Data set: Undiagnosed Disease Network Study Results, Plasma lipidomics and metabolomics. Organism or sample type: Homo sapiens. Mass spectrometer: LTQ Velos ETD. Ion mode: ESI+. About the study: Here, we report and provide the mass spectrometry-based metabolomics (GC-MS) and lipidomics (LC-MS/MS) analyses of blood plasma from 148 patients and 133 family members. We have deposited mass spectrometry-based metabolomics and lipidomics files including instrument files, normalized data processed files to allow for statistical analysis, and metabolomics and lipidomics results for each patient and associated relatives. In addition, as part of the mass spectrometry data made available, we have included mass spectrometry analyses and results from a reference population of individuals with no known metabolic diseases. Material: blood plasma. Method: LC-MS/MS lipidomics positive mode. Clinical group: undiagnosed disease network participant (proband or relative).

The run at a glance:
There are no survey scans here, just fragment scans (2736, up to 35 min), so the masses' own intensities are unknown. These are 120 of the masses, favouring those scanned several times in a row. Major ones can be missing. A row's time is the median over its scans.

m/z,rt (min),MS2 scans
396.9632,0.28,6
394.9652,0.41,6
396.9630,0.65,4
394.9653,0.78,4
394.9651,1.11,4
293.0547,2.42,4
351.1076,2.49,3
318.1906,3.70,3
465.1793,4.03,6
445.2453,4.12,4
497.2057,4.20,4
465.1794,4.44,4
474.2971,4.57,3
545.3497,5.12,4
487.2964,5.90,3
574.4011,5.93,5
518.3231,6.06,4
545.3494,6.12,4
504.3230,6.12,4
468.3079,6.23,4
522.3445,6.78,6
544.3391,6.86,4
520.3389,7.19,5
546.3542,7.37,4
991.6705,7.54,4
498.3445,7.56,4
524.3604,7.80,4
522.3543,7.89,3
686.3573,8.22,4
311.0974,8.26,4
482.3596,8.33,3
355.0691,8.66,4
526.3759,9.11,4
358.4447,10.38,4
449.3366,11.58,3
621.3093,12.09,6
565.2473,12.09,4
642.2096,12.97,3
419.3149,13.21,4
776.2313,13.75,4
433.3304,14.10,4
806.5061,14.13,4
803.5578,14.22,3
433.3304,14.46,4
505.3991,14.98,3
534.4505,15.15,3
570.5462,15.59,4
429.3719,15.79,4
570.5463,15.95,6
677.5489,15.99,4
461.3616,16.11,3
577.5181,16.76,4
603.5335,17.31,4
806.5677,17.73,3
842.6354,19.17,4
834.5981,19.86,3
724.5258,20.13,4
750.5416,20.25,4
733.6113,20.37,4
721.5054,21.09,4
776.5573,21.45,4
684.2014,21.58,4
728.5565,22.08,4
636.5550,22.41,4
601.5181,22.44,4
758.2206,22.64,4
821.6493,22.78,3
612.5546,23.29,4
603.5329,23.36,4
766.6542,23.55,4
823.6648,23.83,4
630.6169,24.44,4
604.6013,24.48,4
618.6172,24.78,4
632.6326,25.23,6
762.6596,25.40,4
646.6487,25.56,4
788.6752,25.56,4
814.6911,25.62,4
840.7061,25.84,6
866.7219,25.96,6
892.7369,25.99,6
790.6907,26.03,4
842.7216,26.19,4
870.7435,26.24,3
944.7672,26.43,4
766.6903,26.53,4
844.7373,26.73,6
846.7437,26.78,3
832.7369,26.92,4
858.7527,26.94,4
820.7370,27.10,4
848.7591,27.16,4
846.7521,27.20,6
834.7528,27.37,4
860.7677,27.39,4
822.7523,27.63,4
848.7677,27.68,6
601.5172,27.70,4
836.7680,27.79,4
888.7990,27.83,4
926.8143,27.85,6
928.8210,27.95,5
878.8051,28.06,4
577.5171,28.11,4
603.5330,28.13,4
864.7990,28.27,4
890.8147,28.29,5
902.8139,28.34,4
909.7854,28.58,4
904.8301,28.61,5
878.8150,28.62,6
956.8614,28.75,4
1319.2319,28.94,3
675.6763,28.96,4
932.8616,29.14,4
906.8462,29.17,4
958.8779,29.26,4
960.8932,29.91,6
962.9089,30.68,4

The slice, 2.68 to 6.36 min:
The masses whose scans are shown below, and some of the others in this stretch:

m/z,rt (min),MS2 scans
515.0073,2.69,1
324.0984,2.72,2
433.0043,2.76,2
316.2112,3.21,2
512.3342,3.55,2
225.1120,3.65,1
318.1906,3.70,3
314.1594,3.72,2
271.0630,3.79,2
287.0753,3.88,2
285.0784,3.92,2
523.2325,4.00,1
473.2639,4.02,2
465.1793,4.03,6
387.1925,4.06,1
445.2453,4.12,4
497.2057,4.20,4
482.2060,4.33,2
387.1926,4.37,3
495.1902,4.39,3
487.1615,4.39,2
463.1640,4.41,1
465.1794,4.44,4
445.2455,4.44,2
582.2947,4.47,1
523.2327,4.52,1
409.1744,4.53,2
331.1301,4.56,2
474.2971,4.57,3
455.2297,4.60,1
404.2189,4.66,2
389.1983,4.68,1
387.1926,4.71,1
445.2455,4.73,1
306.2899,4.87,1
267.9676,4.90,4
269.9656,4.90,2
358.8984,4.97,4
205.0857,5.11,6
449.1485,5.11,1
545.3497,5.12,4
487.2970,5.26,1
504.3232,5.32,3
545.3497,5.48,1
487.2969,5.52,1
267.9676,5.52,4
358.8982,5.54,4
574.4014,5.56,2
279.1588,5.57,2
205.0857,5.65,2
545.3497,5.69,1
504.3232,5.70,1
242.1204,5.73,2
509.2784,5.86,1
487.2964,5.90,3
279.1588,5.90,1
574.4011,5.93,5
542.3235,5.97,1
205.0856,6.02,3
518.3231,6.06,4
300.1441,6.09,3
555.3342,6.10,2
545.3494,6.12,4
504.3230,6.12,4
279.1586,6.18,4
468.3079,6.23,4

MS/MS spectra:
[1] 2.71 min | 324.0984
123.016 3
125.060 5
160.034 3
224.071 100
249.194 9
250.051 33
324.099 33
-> Fragments with one fitting formula: 125.060 C7H9O2+. Tentative formulas, best first: C12H19N3NaO4S+ 0.13.

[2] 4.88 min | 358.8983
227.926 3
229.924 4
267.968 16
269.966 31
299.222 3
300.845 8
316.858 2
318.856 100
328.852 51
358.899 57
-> Reads as inorganic or metal-containing ion. (p = 0.80)

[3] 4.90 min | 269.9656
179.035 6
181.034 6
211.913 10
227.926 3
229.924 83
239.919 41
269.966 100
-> Reads as inorganic or metal-containing ion. (p = 0.80)

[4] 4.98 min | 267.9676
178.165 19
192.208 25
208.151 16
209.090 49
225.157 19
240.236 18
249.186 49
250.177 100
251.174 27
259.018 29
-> Reads as inorganic or metal-containing ion. This scan alone may not settle the call. (p = 0.78)

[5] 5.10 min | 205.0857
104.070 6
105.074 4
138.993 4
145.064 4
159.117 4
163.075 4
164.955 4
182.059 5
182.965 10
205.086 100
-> Ion formula probably C12H13O3+. This scan alone may not settle the call.

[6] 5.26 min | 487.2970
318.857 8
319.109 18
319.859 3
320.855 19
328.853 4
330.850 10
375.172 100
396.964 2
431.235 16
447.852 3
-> Likely formula C29H43O4P ([M+H]+, ion C29H44O4P+). This scan alone may not settle the call. (p = 0.87).
Peak assignments: 431.235: C25H36O4P+ (C4H8 lost); 375.172: C21H28O4P+; 319.109: C17H20O4P+
Possible structures for C29H43O4P [M+H]+ (probability): CC(C)(C)c1cc2c(c(C(C)(C)C)c1)OP(=O)(O)Oc1c(cc(C(C)(C)C)cc1C(C)(C)C)C2, p=43%; CC(C)(C)c1ccc2c(C(C)(C)C)c1Cc1c(C(C)(C)C)ccc(c1C(C)(C)C)OP(=O)(O)O2, p=3%; COP1(=O)Oc2c(cc(C(C)(C)C)cc2C(C)(C)C)-c2cc(C(C)(C)C)cc(C(C)(C)C)c2O1, p=3%; CC(C)(C)c1cc2c(c(C(C)(C)C)c1)Cc1c(cc(C(C)(C)C)cc1C(C)(C)C)OP(=O)(O)O2, p=3%; not listed, p=48%

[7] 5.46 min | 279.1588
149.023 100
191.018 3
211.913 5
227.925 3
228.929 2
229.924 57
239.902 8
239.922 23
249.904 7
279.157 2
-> Tentatively Dibutyl phthalate, CCCCOC(=O)c1ccccc1C(=O)OCCCC or a related isomer (C16H22O4, [M+H]+). (p = 0.62).
Peak assignments: 279.157: C16H23O4+ precursor; 149.023: C8H5O3+

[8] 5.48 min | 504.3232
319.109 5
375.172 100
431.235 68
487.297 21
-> This mass peaks at the same time as that of scan 6, and together they fit one molecule, C29H43O4P, as [M+H]+ there and [M+NH4]+ here. That would make the ion C29H47NO4P+.
Peak assignments: 487.297: C29H44O4P+ (NH3 lost); 431.235: C25H36O4P+ (C4H11N lost); 375.172: C21H28O4P+; 319.109: C17H20O4P+
Possible structures for C29H43O4P [M+NH4]+ (probability): CC(C)(C)c1cc2c(c(C(C)(C)C)c1)OP(=O)(O)Oc1c(cc(C(C)(C)C)cc1C(C)(C)C)C2, p=47%; not listed, p=53%

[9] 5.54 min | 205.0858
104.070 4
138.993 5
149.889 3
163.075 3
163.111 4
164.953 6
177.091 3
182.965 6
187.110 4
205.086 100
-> Ion formula probably C12H13O3+. This scan alone may not settle the call.

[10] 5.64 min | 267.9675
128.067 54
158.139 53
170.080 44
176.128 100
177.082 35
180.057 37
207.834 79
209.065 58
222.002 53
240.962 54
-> Reads as inorganic or metal-containing ion. This scan alone may not settle the call. (p = 0.78)

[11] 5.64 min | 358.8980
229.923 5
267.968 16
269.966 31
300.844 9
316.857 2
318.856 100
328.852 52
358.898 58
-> Reads as inorganic or metal-containing ion. (p = 0.80)

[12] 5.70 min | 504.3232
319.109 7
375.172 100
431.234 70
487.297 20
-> Ion formula probably C29H47NO4P+. (p = 0.59).
Peak assignments: 487.297: C29H44O4P+ (NH3 lost); 431.234: C25H36O4P+ (C4H11N lost); 375.172: C21H28O4P+; 319.109: C17H20O4P+
Possible structures for C29H43O4P [M+NH4]+ (probability): CC(C)(C)c1cc2c(c(C(C)(C)C)c1)OP(=O)(O)Oc1c(cc(C(C)(C)C)cc1C(C)(C)C)C2, p=47%; not listed, p=53%

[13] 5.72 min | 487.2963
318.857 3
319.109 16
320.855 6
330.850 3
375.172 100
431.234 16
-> Tentatively CC(C)(C)c1cc2c(c(C(C)(C)C)c1)OP(=O)(O)Oc1c(cc(C(C)(C)C)cc1C(C)(C)C)C2 (C29H43O4P, [M+H]+). (p = 0.52). Likely class: Organic phosphoric acids and derivatives.
Peak assignments: 431.234: C25H36O4P+ (C4H8 lost); 375.172: C21H28O4P+; 319.109: C17H20O4P+
Possible structures for C29H43O4P [M+H]+ (probability): CC(C)(C)c1cc2c(c(C(C)(C)C)c1)OP(=O)(O)Oc1c(cc(C(C)(C)C)cc1C(C)(C)C)C2, p=52%; not listed, p=48%

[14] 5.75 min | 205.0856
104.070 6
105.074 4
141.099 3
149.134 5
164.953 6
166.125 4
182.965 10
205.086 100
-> Ion formula probably C12H13O3+. This scan alone may not settle the call.

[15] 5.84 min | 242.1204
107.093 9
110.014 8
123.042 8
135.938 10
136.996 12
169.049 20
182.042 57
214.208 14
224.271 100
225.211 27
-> Ion formula probably C12H20NO2S+. This scan alone may not settle the call. Much of the strong signal is not assigned to this ion.

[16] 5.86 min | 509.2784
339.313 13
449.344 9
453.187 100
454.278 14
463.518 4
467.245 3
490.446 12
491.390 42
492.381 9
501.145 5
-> Appears at about the same time as scan 13, and the two masses fit one molecule, C29H43O4P, as [M+H]+ there and [M+Na]+ here. So this ion is probably C29H43NaO4P+.

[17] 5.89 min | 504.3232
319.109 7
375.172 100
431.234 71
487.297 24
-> Ion formula probably C29H47NO4P+. (p = 0.59).
Peak assignments: 487.297: C29H44O4P+ (NH3 lost); 431.234: C25H36O4P+ (C4H11N lost); 375.172: C21H28O4P+; 319.109: C17H20O4P+
Possible structures for C29H43O4P [M+NH4]+ (probability): CC(C)(C)c1cc2c(c(C(C)(C)C)c1)OP(=O)(O)Oc1c(cc(C(C)(C)C)cc1C(C)(C)C)C2, p=47%; not listed, p=53%

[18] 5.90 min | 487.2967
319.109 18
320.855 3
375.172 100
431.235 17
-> Tentatively CC(C)(C)c1cc2c(c(C(C)(C)C)c1)OP(=O)(O)Oc1c(cc(C(C)(C)C)cc1C(C)(C)C)C2 (C29H43O4P, [M+H]+). (p = 0.53). Likely class: Organic phosphoric acids and derivatives.
Peak assignments: 431.235: C25H36O4P+ (C4H8 lost); 375.172: C21H28O4P+; 319.109: C17H20O4P+
Possible structures for C29H43O4P [M+H]+ (probability): CC(C)(C)c1cc2c(c(C(C)(C)C)c1)OP(=O)(O)Oc1c(cc(C(C)(C)C)cc1C(C)(C)C)C2, p=53%; CC(C)(C)c1ccc2c(C(C)(C)C)c1Cc1c(C(C)(C)C)ccc(c1C(C)(C)C)OP(=O)(O)O2, p=4%; COP1(=O)Oc2c(cc(C(C)(C)C)cc2C(C)(C)C)-c2cc(C(C)(C)C)cc(C(C)(C)C)c2O1, p=4%; CC(C)(C)c1cc2c(c(C(C)(C)C)c1)Cc1c(cc(C(C)(C)C)cc1C(C)(C)C)OP(=O)(O)O2, p=4%; not listed, p=35%

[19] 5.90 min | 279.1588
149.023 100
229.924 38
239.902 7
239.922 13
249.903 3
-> Tentatively Dibutyl phthalate, CCCCOC(=O)c1ccccc1C(=O)OCCCC or a related isomer (C16H22O4, [M+H]+). (p = 0.61).
Peak assignments: 149.023: C8H5O3+

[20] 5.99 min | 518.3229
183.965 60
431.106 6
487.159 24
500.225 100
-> Composition C26H49NO7P+; not identified further. This scan alone may not settle the call. Much of the strong signal is not assigned to this ion.

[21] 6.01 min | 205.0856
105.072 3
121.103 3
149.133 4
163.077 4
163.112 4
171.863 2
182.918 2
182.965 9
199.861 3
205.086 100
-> Ion formula probably C12H13O3+. This scan alone may not settle the call.

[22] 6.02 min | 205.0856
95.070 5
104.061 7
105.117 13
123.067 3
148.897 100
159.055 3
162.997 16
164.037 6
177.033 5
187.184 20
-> Ion formula probably C12H13O3+. This scan alone may not settle the call. Much of the strong signal is not assigned to this ion.

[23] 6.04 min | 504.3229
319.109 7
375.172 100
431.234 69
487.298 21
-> Ion formula probably C29H47NO4P+. (p = 0.59).
Peak assignments: 487.298: C29H44O4P+ (NH3 lost); 431.234: C25H36O4P+ (C4H11N lost); 375.172: C21H28O4P+; 319.109: C17H20O4P+
Possible structures for C29H43O4P [M+NH4]+ (probability): CC(C)(C)c1cc2c(c(C(C)(C)C)c1)OP(=O)(O)Oc1c(cc(C(C)(C)C)cc1C(C)(C)C)C2, p=47%; not listed, p=53%

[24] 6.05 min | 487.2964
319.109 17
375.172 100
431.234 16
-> Tentatively CC(C)(C)c1cc2c(c(C(C)(C)C)c1)OP(=O)(O)Oc1c(cc(C(C)(C)C)cc1C(C)(C)C)C2 (C29H43O4P, [M+H]+). (p = 0.53).
Peak assignments: 431.234: C25H36O4P+ (C4H8 lost); 375.172: C21H28O4P+; 319.109: C17H20O4P+
Possible structures for C29H43O4P [M+H]+ (probability): CC(C)(C)c1cc2c(c(C(C)(C)C)c1)OP(=O)(O)Oc1c(cc(C(C)(C)C)cc1C(C)(C)C)C2, p=53%; CC(C)(C)c1ccc2c(C(C)(C)C)c1Cc1c(C(C)(C)C)ccc(c1C(C)(C)C)OP(=O)(O)O2, p=4%; COP1(=O)Oc2c(cc(C(C)(C)C)cc2C(C)(C)C)-c2cc(C(C)(C)C)cc(C(C)(C)C)c2O1, p=4%; CC(C)(C)c1cc2c(c(C(C)(C)C)c1)Cc1c(cc(C(C)(C)C)cc1C(C)(C)C)OP(=O)(O)O2, p=4%; not listed, p=35%

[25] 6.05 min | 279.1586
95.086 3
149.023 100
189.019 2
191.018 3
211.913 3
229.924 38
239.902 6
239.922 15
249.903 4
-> Tentatively Dibutyl phthalate, CCCCOC(=O)c1ccccc1C(=O)OCCCC or a related isomer (C16H22O4, [M+H]+). (p = 0.61).
Peak assignments: 149.023: C8H5O3+

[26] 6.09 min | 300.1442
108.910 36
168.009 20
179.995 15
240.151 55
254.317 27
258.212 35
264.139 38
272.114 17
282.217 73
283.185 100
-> Neutral losses: C2H4 to 272.114.

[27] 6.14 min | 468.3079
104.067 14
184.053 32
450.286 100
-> Ion formula probably C22H47NO7P+. This scan alone may not settle the call. Much of the strong signal is not assigned to this ion.

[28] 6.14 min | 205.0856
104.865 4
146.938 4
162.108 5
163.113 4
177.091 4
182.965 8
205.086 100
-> Ion formula probably C12H13O3+. This scan alone may not settle the call.

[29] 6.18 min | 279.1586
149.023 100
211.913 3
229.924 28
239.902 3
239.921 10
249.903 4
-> Likely formula C16H22O4 ([M+H]+, ion C16H23O4+). (p = 0.89). Likely class: Benzene and substituted derivatives. This scan alone may not settle the call.
Peak assignments: 149.023: C8H5O3+
Possible structures for C16H22O4 [M+H]+ (probability): Dibutyl phthalate, CCCCOC(=O)c1ccccc1C(=O)OCCCC, p=42%; Diisobutyl phthalate, CC(C)COC(=O)c1ccccc1C(=O)OCC(C)C, p=5%; Octyl hydrogen phthalate, CCCCCCCCOC(=O)c1ccccc1C(=O)O, p=4%; not listed, p=49%

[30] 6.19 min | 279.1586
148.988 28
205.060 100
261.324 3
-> Composition C16H23O4+; not identified further. This scan alone may not settle the call. Much of the strong signal is not assigned to this ion.

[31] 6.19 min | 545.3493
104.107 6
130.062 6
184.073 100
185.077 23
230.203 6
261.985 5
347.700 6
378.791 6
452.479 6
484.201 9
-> Ion formula probably C31H50N2O4P+. This ion alone may not settle the call. (p = 0.57).
Peak assignments: 184.073: C5H15NO4P+; 104.107: C5H14NO+

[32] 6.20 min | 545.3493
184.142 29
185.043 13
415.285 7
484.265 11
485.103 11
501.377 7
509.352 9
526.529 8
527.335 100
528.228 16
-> Ion formula probably C31H50N2O4P+. This ion alone may not settle the call.

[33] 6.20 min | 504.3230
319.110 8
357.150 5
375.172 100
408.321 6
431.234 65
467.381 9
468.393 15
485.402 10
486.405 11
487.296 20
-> Ion formula probably C29H47NO4P+. This scan alone may not settle the call. (p = 0.77).
Peak assignments: 487.296: C29H44O4P+ (NH3 lost); 431.234: C25H36O4P+ (C4H11N lost); 375.172: C21H28O4P+; 319.110: C17H20O4P+
Possible structures for C29H43O4P [M+NH4]+ (probability): CC(C)(C)c1cc2c(c(C(C)(C)C)c1)OP(=O)(O)Oc1c(cc(C(C)(C)C)cc1C(C)(C)C)C2, p=32%; not listed, p=68%

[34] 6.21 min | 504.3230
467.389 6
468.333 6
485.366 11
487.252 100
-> Ion formula probably C29H47NO4P+. This scan alone may not settle the call. Much of the strong signal is not assigned to this ion.

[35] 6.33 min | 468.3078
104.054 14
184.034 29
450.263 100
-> Ion formula probably C22H47NO7P+. This scan alone may not settle the call. Much of the strong signal is not assigned to this ion.

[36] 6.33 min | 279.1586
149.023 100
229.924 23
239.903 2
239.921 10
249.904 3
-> Likely formula C16H22O4 ([M+H]+, ion C16H23O4+). (p = 0.92). Likely class: Benzene and substituted derivatives.
Peak assignments: 149.023: C8H5O3+

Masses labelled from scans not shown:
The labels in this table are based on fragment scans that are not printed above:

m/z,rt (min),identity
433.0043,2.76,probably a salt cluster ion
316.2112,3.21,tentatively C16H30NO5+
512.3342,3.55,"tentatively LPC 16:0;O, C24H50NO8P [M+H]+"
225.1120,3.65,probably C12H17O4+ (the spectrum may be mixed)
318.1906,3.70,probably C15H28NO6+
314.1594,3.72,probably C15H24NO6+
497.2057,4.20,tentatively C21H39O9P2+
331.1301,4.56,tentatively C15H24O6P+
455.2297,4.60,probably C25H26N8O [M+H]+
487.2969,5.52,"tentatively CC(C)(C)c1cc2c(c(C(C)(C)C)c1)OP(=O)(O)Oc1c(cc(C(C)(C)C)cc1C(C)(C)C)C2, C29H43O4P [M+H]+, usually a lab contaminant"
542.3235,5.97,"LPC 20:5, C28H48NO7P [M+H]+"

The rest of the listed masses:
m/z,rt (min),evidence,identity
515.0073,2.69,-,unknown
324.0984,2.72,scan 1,unknown
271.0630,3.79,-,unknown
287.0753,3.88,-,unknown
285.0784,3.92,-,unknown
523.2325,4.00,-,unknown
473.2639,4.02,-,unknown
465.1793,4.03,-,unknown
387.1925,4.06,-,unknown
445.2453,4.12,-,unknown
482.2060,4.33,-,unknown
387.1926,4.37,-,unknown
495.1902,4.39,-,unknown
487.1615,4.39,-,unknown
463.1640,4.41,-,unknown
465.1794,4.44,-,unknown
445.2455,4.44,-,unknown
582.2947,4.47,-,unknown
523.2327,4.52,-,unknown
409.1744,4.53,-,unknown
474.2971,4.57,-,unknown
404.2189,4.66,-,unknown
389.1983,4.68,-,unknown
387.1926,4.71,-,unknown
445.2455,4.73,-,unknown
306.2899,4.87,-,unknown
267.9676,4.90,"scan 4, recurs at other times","probably an inorganic or metal-containing ion (perhaps background, or a peak's tail)"
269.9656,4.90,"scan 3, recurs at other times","probably an inorganic or metal-containing ion (perhaps background, or a peak's tail)"
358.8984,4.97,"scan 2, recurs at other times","probably an inorganic or metal-containing ion (perhaps background, or a peak's tail)"
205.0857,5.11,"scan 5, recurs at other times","tentatively C12H13O3+ (perhaps background, or a peak's tail)"
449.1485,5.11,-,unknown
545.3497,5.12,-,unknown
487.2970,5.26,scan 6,probably C29H43O4P [M+H]+
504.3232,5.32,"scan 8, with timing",probably [M+NH4]+ of the molecule that gives 487.2970 (C29H43O4P)
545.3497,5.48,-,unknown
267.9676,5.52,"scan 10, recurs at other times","probably an inorganic or metal-containing ion (perhaps background, or a peak's tail)"
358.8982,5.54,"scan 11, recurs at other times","probably an inorganic or metal-containing ion (perhaps background, or a peak's tail)"
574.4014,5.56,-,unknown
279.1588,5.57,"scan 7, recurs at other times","tentatively Dibutyl phthalate or an isomer, C16H22O4 [M+H]+, usually a lab contaminant (perhaps background, or a peak's tail)"
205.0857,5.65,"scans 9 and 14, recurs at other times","tentatively C12H13O3+ (perhaps background, or a peak's tail)"
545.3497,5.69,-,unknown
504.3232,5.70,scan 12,tentatively C29H47NO4P+
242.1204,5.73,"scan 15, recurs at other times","tentatively C12H20NO2S+ (the spectrum may be mixed) (perhaps background, or a peak's tail)"
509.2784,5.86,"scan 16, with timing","probably [M+Na]+ of the molecule that gives 487.2964 (C29H43O4P), usually a lab contaminant"
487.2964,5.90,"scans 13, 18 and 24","tentatively CC(C)(C)c1cc2c(c(C(C)(C)C)c1)OP(=O)(O)Oc1c(cc(C(C)(C)C)cc1C(C)(C)C)C2, C29H43O4P [M+H]+, usually a lab contaminant"
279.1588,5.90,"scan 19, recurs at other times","tentatively Dibutyl phthalate or an isomer, C16H22O4 [M+H]+, usually a lab contaminant (perhaps background, or a peak's tail)"
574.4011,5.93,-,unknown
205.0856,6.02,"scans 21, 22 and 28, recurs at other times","tentatively C12H13O3+ (perhaps background, or a peak's tail)"
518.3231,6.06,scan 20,probably C26H49NO7P+ (the spectrum may be mixed)
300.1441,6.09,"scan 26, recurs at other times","unknown (perhaps background, or a peak's tail)"
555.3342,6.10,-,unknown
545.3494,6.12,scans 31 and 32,tentatively C31H50N2O4P+
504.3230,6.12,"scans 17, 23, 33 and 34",tentatively C29H47NO4P+
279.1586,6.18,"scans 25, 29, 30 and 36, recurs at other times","tentatively Dibutyl phthalate or an isomer, C16H22O4 [M+H]+, usually a lab contaminant (perhaps background, or a peak's tail)"
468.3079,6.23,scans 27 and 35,tentatively C22H47NO7P+ (the spectrum may be mixed)

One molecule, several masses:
- At 5.26 min, 2 masses probably come from one molecule, C29H43O4P: 487.2970 [M+H]+ and 504.3232 [M+NH4]+.
- At 5.90 min, 2 masses probably come from one molecule, tentatively CC(C)(C)c1cc2c(c(C(C)(C)C)c1)OP(=O)(O)Oc1c(cc(C(C)(C)C)cc1C(C)(C)C)C2 (C29H43O4P), usually a lab contaminant: 487.2964 [M+H]+ and 509.2784 [M+Na]+.